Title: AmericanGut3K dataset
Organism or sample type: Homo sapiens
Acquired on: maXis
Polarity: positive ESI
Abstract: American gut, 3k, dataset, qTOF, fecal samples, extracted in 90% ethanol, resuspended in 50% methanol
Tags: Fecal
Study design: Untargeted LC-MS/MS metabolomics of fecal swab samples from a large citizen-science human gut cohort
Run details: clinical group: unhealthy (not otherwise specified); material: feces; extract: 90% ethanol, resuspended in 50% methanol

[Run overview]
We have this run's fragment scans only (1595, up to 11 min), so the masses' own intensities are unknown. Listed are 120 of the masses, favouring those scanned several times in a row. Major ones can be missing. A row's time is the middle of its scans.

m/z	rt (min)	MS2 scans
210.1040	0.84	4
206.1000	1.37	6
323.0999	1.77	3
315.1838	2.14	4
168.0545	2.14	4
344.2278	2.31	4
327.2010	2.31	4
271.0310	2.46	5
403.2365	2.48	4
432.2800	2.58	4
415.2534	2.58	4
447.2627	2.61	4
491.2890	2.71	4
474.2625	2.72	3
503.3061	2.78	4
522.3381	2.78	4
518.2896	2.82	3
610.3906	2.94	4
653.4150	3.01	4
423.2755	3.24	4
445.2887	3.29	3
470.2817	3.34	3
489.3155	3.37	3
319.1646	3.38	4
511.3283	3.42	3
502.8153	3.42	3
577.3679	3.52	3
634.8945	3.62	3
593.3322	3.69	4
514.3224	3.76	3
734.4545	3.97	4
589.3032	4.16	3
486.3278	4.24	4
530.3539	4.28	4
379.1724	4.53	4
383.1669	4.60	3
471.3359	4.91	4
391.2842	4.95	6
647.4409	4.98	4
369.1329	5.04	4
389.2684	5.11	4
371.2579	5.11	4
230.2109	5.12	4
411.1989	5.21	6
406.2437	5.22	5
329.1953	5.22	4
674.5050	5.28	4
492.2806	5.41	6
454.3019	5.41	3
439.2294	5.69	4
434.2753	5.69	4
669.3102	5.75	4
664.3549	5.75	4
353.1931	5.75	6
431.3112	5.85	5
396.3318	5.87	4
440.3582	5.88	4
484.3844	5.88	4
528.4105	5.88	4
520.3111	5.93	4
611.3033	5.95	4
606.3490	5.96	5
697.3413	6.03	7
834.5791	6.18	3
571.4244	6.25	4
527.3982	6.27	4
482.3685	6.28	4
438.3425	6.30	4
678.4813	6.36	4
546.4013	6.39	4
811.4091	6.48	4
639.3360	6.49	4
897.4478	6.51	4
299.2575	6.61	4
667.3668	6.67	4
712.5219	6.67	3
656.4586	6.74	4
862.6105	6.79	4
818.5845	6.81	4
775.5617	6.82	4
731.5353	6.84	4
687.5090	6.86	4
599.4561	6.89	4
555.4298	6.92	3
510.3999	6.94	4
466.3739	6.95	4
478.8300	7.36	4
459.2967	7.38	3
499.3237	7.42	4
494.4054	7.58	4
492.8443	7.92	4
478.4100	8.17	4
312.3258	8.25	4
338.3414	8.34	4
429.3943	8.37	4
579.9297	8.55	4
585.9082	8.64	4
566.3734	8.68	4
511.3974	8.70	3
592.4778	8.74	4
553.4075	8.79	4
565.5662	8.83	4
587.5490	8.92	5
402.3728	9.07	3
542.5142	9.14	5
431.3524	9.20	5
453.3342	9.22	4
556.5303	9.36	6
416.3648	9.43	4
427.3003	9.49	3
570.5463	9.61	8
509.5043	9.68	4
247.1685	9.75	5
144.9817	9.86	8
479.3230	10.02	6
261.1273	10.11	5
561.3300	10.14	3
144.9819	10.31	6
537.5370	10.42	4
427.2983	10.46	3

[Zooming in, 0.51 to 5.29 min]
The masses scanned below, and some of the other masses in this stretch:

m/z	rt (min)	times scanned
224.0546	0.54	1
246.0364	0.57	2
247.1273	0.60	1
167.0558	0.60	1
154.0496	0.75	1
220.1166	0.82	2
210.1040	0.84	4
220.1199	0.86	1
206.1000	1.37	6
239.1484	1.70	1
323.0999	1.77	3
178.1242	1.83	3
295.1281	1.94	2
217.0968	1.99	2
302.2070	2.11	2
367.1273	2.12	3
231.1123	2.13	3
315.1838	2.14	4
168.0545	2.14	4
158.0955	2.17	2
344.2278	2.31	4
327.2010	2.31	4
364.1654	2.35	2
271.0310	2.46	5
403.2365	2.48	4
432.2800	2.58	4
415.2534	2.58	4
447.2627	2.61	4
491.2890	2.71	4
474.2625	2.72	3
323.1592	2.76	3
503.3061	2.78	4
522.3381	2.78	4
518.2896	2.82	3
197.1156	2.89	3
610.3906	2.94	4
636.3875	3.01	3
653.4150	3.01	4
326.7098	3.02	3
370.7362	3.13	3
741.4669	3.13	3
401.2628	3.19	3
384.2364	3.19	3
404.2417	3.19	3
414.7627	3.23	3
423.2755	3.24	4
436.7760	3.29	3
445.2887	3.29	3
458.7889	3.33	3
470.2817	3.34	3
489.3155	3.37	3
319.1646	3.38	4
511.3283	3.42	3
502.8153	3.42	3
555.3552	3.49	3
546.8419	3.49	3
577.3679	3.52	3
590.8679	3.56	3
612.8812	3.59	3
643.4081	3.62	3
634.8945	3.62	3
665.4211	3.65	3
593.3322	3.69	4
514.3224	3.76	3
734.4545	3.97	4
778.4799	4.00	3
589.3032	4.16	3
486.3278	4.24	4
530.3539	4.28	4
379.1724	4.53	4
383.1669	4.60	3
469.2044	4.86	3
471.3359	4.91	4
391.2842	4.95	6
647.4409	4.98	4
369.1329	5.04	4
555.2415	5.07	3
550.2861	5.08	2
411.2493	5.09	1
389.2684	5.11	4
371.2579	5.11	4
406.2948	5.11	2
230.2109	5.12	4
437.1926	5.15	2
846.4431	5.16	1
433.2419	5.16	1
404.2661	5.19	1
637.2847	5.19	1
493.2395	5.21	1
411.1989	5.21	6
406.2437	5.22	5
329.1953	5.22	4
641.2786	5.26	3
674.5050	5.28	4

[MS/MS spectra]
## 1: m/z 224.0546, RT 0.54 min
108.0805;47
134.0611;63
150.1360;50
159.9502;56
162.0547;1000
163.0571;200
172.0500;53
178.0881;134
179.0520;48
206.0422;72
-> Likely formula C10H9NO5 ([M+H]+, ion C10H10NO5+). This scan alone may not settle the call. (p = 0.88).
Peak formulas, by exact mass: 162.0547: C9H8NO2+ (loss of CH2O3); 108.0805: C7H10N+ (loss of C3O5)
Chance of each structure for C10H9NO5 [M+H]+: 0.36 2,3-dihydro-3,5-dihydroxy-2-oxo-3-indoleacetic acid, O=C(O)CC1(O)C(=O)Nc2ccc(O)cc21; 0.04 CC1(OC(=O)O)CC2=CC(=O)C(=O)C=C2N1; 0.03 4,6-dihydroxy-2-oxo-1,3-dihydroquinoline-4-carboxylic acid, O=C1CC(O)(C(=O)O)c2cc(O)ccc2N1; 0.57 not listed

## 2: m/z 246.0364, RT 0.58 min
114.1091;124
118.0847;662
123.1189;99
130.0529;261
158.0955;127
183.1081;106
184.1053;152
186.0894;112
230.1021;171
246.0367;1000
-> Elutes with scan 1, and together they fit one molecule, C10H9NO5, as [M+H]+ there and [M+Na]+ here. So this ion is probably C10H9NNaO5+.

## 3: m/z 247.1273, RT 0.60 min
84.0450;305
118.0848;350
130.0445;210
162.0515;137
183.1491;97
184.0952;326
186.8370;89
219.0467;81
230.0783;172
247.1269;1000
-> The ion is C10H19N2O5+. This scan alone may not settle the call.

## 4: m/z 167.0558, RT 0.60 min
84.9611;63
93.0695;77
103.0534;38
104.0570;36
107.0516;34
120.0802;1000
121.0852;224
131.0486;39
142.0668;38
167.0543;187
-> Ion formula probably C6H7N4O2+. This scan alone may not settle the call. Some main peaks are unassigned, so the spectrum may be mixed.

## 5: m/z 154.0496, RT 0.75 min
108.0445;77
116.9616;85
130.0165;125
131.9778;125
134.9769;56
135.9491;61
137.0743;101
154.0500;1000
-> Ion formula probably C7H8NO3+.

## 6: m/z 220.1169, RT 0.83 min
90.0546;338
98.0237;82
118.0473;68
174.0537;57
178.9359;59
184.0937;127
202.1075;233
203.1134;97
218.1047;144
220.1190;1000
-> Likely formula C9H17NO5 ([M+H]+, ion C9H18NO5+). (p = 0.86).
Peak formulas, by exact mass: 220.1190: C9H18NO5+ precursor; 202.1075: C9H16NO4+ (loss of H2O); 98.0237: C4H4NO2+; 90.0546: C3H8NO2+ (loss of C6H10O3)
Chance of each structure for C9H17NO5 [M+H]+: 0.39 pantothenic acid, CC(C)(CO)C(O)C(=O)NCCC(=O)O; 0.61 not listed

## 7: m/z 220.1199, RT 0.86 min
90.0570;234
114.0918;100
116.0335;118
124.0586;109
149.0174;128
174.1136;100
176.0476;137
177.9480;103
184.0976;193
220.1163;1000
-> Precursor loses 2 H2O to 184.0976, CH2O2 to 174.1136. Small ions: 114.0918 C6H12NO+.

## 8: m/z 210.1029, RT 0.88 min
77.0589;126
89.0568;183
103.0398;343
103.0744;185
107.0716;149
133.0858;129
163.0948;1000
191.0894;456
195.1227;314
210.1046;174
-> Not annotated.

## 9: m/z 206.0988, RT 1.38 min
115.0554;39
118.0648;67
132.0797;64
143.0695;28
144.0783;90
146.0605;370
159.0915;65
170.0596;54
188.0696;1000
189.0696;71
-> Small ions: 132.0797 C9H10N+, 118.0648 C8H8N+.

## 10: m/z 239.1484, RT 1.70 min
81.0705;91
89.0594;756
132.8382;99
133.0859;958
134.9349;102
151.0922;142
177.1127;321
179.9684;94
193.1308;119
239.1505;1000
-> Tentative formulas, best first: C10H23O6+, score 0.57. The first would be C10H22O6 as [M+H]+. Under C10H23O6+: assigned ions: 177.1127 C8H17O4+, 133.0859 C6H13O3+, 89.0594 C4H9O2+, 81.0705 C6H9+.

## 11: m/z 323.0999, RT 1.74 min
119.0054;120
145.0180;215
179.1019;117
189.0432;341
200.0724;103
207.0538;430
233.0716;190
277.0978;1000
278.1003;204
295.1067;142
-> Ion formula probably C11H20N2O7P+. This scan alone may not settle the call.

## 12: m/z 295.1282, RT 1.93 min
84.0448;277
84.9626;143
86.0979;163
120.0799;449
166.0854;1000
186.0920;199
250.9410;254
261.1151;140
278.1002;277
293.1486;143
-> Tentatively Glutamylphenylalanine, NC(CCC(=O)NC(Cc1ccccc1)C(=O)O)C(=O)O (C14H18N2O5, [M+H]+). (p = 0.58). Likely class: Carboxylic acids and derivatives.
Peak formulas, by exact mass: 278.1002: C14H16NO5+ (loss of NH3); 186.0920: C12H12NO+ (loss of C2H7NO4); 166.0854: C9H12NO2+ (loss of C5H7NO3); 120.0799: C8H10N+ (loss of C6H9NO5); 84.0448: C4H6NO+
Chance of each structure for C14H18N2O5 [M+H]+: 0.58 Glutamylphenylalanine, NC(CCC(=O)NC(Cc1ccccc1)C(=O)O)C(=O)O; 0.42 not listed

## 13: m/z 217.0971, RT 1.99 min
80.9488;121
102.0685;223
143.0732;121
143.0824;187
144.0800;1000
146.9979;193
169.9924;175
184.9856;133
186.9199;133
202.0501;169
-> Tentative formulas, best first: C12H13N2O2+, score 0.21. Small ions: 144.0800 C10H10N+.

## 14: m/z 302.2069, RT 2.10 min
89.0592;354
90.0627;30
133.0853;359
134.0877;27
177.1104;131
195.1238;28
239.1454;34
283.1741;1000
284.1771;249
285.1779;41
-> Reads as magnesium adduct ion (MgC16H31O2Na+). (p = 0.53)

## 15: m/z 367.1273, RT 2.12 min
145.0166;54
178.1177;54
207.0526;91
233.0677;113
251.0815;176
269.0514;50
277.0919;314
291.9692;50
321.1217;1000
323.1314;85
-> Likely formula C20H18N2O5 ([M+H]+, ion C20H19N2O5+). This scan alone may not settle the call. (p = 0.74).
Peak formulas, by exact mass: 321.1217: C19H17N2O3+ (loss of CH2O2); 251.0815: C15H11N2O2+ (loss of C5H8O3); 233.0677: C12H11NO4+•

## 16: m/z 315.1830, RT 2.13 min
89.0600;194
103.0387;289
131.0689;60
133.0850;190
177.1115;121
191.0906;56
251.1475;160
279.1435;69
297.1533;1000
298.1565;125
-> Reads as magnesium adduct ion (MgC15H31O3S+). (p = 0.50)

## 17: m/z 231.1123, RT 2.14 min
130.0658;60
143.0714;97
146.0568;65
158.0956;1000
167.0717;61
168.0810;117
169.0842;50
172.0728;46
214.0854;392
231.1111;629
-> Likely Tetrahydroharman-3-carboxylic acid, CC1NC(C(=O)O)Cc2c1[nH]c1ccccc21 (C13H14N2O2, [M+H]+). (p = 0.77). Likely class: Harmala alkaloids. This scan alone may not settle the call.
Peak formulas, by exact mass: 231.1111: C13H15N2O2+ precursor; 214.0854: C13H12NO2+ (loss of NH3); 168.0810: C12H10N+ (loss of CH5NO2); 158.0956: C11H12N+ (loss of C2H3NO2); 130.0658: C9H8N+ indolylmethyl (quinolinium)
Chance of each structure for C13H14N2O2 [M+H]+: 0.77 Tetrahydroharman-3-carboxylic acid, CC1NC(C(=O)O)Cc2c1[nH]c1ccccc21; 0.23 not listed

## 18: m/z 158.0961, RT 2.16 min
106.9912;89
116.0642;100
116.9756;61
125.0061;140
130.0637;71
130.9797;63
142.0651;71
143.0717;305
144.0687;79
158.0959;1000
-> The ion is C11H12N+. May be an in-source fragment.

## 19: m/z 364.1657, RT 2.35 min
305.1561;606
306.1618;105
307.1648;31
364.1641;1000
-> The ion is C21H22N3O3+. This scan alone may not settle the call.

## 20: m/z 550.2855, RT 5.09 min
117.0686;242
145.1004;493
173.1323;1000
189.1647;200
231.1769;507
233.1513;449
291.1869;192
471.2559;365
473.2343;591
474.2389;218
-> Ion formula probably C25H44NO12+. This scan alone may not settle the call. (p = 0.82).
Peak formulas, by exact mass: 473.2343: C23H37O10+ (loss of C2H7NO2); 471.2559: C24H39O9+ (loss of CH5NO3); 173.1323: C13H17+; 145.1004: C11H13+; 117.0686: C9H9+

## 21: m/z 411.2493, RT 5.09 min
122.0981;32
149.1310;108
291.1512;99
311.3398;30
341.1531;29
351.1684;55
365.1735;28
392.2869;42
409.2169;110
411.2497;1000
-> Ion formula probably C24H36NaO4+. This scan alone may not settle the call.

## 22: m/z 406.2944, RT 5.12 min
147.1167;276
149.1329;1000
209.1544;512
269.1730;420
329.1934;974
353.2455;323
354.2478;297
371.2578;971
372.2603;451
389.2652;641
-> Likely formula C24H36O4 ([M+NH4]+, ion C24H40NO4+). This scan alone may not settle the call. (p = 0.84).
Peak formulas, by exact mass: 371.2578: C24H35O3+ (loss of H2O + NH3); 353.2455: C24H33O2+ (loss of 2 H2O + NH3); 269.1730: C15H25O4+ (loss of C9H15N); 209.1544: C13H21O2+ (loss of C11H19NO2); 149.1329: C11H17+; 147.1167: C11H15+
Chance of each structure for C24H36O4 [M+NH4]+: 0.23 3,12-Diketocholanic acid, CC(CCC(=O)O)C1CCC2C3CCC4CC(=O)CCC4(C)C3CC(=O)C12C; 0.06 3,7-Diketocholanic acid, CC(CCC(=O)O)C1CCC2C3C(=O)CC4CC(=O)CCC4(C)C3CCC12C; 0.04 7alpha-hydroxy-3-oxochol-4-en-24-oate, CC(CCC(=O)O)C1CCC2C3C(O)CC4=CC(=O)CCC4(C)C3CCC12C; 0.67 not listed

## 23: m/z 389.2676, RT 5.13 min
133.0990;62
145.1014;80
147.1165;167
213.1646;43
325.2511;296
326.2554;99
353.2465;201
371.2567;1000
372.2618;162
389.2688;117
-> Elutes with scan 22, and the two masses fit one molecule, C24H36O4, as [M+NH4]+ there and [M+H]+ here. So this ion is probably C24H37O4+.
Peak formulas, by exact mass: 389.2688: C24H37O4+ precursor; 371.2567: C24H35O3+ (loss of H2O); 353.2465: C24H33O2+ (loss of 2 H2O); 325.2511: C23H33O+ (loss of CH2O2 + H2O); 213.1646: C16H21+ (loss of C8H16O4); 147.1165: C11H15+; 145.1014: C11H13+

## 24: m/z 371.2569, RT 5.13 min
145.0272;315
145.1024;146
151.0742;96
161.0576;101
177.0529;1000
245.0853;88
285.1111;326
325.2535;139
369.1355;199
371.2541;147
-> The ion is C24H35O3+. This scan alone may not settle the call.

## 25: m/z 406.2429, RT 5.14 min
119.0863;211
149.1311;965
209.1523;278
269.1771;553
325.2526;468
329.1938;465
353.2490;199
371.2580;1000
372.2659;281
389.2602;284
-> The ion is C19H36NO8+. This scan alone may not settle the call.

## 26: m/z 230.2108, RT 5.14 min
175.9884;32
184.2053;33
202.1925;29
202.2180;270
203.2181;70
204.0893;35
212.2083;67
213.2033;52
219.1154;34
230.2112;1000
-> The ion is C13H28NO2+. This scan alone may not settle the call.

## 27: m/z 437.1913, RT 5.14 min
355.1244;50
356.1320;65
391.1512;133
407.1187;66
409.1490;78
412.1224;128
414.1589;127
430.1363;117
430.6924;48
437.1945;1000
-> Ion formula probably C24H30NaO6+. This scan alone may not settle the call.

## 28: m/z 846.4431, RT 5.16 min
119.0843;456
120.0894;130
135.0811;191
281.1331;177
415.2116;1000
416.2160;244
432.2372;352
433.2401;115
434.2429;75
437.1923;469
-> Ion formula probably C48H64NO12+. This ion alone may not settle the call. (p = 0.70).
Peak formulas, by exact mass: 437.1923: C26H29O6+; 432.2372: C24H34NO6+; 415.2116: C24H31O6+; 281.1331: C22H17+; 135.0811: C9H11O+; 119.0843: C9H11+

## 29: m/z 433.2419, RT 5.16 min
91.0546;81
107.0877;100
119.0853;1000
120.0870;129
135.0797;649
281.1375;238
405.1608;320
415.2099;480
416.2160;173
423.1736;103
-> Tentative formulas, best first: C22H33N4O5+, score 0.20. Small ions: 119.0853 C9H11+, 91.0546 C7H7+.

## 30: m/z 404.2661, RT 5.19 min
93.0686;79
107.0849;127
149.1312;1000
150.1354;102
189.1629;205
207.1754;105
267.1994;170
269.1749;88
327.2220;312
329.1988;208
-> Likely formula C20H34O7 ([M+NH4]+, ion C20H38NO7+). This scan alone may not settle the call. (p = 0.70).
Peak formulas, by exact mass: 269.1749: C15H25O4+ (loss of C5H13NO3); 189.1629: C14H21+; 149.1312: C11H17+; 107.0849: C8H11+

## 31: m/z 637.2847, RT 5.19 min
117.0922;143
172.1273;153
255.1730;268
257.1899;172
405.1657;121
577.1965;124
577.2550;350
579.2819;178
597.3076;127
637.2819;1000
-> Ion formula probably C30H46NaO13+. This scan alone may not settle the call.

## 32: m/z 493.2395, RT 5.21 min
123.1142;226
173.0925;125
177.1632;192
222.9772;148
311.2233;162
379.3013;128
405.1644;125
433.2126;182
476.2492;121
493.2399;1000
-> Ion formula probably C24H38NaO9+. This scan alone may not settle the call.

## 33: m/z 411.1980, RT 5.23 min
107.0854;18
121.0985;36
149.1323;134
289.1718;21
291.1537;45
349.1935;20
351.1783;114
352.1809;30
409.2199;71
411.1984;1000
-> Ion formula probably C19H32NaO8+. This scan alone may not settle the call. (p = 0.82).
Peak formulas, by exact mass: 411.1984: C19H32NaO8+ precursor; 351.1783: C17H28NaO6+ (loss of C2H4O2); 149.1323: C11H17+; 107.0854: C8H11+

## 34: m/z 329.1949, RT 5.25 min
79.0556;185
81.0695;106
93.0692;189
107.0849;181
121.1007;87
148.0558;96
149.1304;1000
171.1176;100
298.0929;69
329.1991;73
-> The ion is C17H29O6+. This scan alone may not settle the call. Some main peaks are unassigned, so the spectrum may be mixed.

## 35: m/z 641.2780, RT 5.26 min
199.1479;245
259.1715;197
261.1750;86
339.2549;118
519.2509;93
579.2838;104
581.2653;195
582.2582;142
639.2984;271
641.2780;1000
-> No confident match or formula.

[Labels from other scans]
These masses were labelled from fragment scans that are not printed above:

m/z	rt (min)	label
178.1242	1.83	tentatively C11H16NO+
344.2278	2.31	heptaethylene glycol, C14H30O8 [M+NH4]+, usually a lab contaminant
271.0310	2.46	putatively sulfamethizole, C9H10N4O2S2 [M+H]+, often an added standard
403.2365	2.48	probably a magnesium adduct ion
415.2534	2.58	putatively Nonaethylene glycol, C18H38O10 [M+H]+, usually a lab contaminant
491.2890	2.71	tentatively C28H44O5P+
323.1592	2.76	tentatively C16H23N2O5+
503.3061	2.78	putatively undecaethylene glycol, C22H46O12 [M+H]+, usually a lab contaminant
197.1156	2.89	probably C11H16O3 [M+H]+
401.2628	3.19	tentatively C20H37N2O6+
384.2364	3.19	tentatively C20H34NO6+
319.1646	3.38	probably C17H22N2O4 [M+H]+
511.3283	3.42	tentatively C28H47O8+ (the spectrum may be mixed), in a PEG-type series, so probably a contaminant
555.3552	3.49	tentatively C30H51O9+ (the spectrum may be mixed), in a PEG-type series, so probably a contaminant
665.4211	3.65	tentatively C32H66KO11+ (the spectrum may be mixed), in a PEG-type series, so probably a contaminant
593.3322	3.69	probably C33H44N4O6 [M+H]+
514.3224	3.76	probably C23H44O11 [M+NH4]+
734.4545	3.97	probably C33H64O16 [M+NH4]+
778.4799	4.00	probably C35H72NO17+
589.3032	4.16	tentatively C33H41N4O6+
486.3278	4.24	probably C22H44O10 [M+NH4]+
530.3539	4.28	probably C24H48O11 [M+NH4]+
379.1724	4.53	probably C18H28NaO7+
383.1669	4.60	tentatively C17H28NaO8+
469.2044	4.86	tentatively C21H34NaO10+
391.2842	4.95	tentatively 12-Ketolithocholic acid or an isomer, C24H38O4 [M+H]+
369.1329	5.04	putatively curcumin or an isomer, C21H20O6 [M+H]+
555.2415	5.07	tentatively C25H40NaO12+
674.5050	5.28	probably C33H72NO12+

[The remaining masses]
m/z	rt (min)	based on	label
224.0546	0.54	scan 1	probably C10H9NO5 [M+H]+
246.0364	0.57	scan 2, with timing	probably [M+Na]+ of the molecule that gives 224.0546 (C10H9NO5)
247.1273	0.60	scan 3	probably C10H19N2O5+
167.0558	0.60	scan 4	tentatively C6H7N4O2+ (the spectrum may be mixed)
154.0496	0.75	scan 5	tentatively C7H8NO3+
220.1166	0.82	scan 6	probably C9H17NO5 [M+H]+
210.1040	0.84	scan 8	unlabelled
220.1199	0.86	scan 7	unlabelled
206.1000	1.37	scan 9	unlabelled
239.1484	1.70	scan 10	unlabelled
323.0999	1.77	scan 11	tentatively C11H20N2O7P+
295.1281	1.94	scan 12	tentatively Glutamylphenylalanine, C14H18N2O5 [M+H]+
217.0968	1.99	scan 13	unlabelled
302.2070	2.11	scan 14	probably a magnesium adduct ion
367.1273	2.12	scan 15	probably C20H18N2O5 [M+H]+
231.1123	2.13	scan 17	likely Tetrahydroharman-3-carboxylic acid, C13H14N2O2 [M+H]+
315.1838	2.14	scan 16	probably a magnesium adduct ion
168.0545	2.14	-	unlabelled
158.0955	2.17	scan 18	probably C11H12N+
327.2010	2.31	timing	probably [M+H]+ of the molecule that gives 344.2278 (heptaethylene glycol), usually a lab contaminant
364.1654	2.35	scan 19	probably C21H22N3O3+
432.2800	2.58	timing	probably [M+NH4]+ of the molecule that gives 415.2534 (putatively Nonaethylene glycol), usually a lab contaminant
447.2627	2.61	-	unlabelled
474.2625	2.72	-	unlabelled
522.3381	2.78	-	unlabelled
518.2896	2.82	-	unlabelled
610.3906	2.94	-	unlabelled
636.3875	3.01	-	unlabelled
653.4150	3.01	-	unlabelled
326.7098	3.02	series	probably a PEG-type polymer or detergent, in a series 44.026 Da apart in neutral mass
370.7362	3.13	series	probably a PEG-type polymer or detergent, in a series 44.026 Da apart in neutral mass
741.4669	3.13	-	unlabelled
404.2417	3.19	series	probably a PEG-type polymer or detergent, in a series 44.026 Da apart in neutral mass
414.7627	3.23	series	probably a PEG-type polymer or detergent, in a series 44.026 Da apart in neutral mass
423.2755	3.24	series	probably a PEG-type polymer or detergent, in a series 44.026 Da apart in neutral mass
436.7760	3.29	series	probably a PEG-type polymer or detergent, in a series 44.026 Da apart in neutral mass
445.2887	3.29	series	probably a PEG-type polymer or detergent, in a series 44.026 Da apart in neutral mass
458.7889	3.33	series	probably a PEG-type polymer or detergent, in a series 44.026 Da apart in neutral mass
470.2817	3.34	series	probably a PEG-type polymer or detergent, in a series 44.026 Da apart in neutral mass
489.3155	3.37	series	probably a PEG-type polymer or detergent, in a series 44.026 Da apart in neutral mass
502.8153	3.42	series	probably a PEG-type polymer or detergent, in a series 44.026 Da apart in neutral mass
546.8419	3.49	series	probably a PEG-type polymer or detergent, in a series 44.026 Da apart in neutral mass
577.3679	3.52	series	probably a PEG-type polymer or detergent, in a series 44.026 Da apart in neutral mass
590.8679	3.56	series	probably a PEG-type polymer or detergent, in a series 44.026 Da apart in neutral mass
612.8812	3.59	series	probably a PEG-type polymer or detergent, in a series 44.026 Da apart in neutral mass
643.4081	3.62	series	probably a PEG-type polymer or detergent, in a series 44.026 Da apart in neutral mass
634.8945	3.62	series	probably a PEG-type polymer or detergent, in a series 44.026 Da apart in neutral mass
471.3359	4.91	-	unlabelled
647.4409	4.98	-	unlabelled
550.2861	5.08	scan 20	tentatively C25H44NO12+
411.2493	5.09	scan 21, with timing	probably [M+Na]+ of the molecule that gives 406.2948 (C24H36O4)
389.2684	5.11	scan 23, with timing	probably [M+H]+ of the molecule that gives 406.2948 (C24H36O4)
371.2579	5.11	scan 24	probably C24H35O3+
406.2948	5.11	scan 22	probably C24H36O4 [M+NH4]+
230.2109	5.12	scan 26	probably C13H28NO2+
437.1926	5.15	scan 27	tentatively C24H30NaO6+
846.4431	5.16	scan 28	tentatively C48H64NO12+
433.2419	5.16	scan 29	unlabelled
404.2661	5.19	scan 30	probably C20H34O7 [M+NH4]+
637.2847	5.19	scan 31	tentatively C30H46NaO13+
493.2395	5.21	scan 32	tentatively C24H38NaO9+
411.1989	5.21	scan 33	tentatively C19H32NaO8+
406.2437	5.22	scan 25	probably C19H36NO8+
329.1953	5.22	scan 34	probably C17H29O6+ (the spectrum may be mixed)
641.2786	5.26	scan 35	unlabelled

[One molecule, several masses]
- At 0.54 min, 2 masses probably come from one molecule, C10H9NO5: 224.0546 [M+H]+ and 246.0364 [M+Na]+.
- At 2.31 min, 2 masses probably come from one molecule, heptaethylene glycol (C14H30O8), usually a lab contaminant: 344.2278 [M+NH4]+ and 327.2010 [M+H]+.
- At 2.58 min, 2 masses probably come from one molecule, putatively Nonaethylene glycol (C18H38O10), usually a lab contaminant: 415.2534 [M+H]+ and 432.2800 [M+NH4]+.
- At 5.11 min, 3 masses probably come from one molecule, C24H36O4: 406.2948 [M+NH4]+, 389.2684 [M+H]+ and 411.2493 [M+Na]+.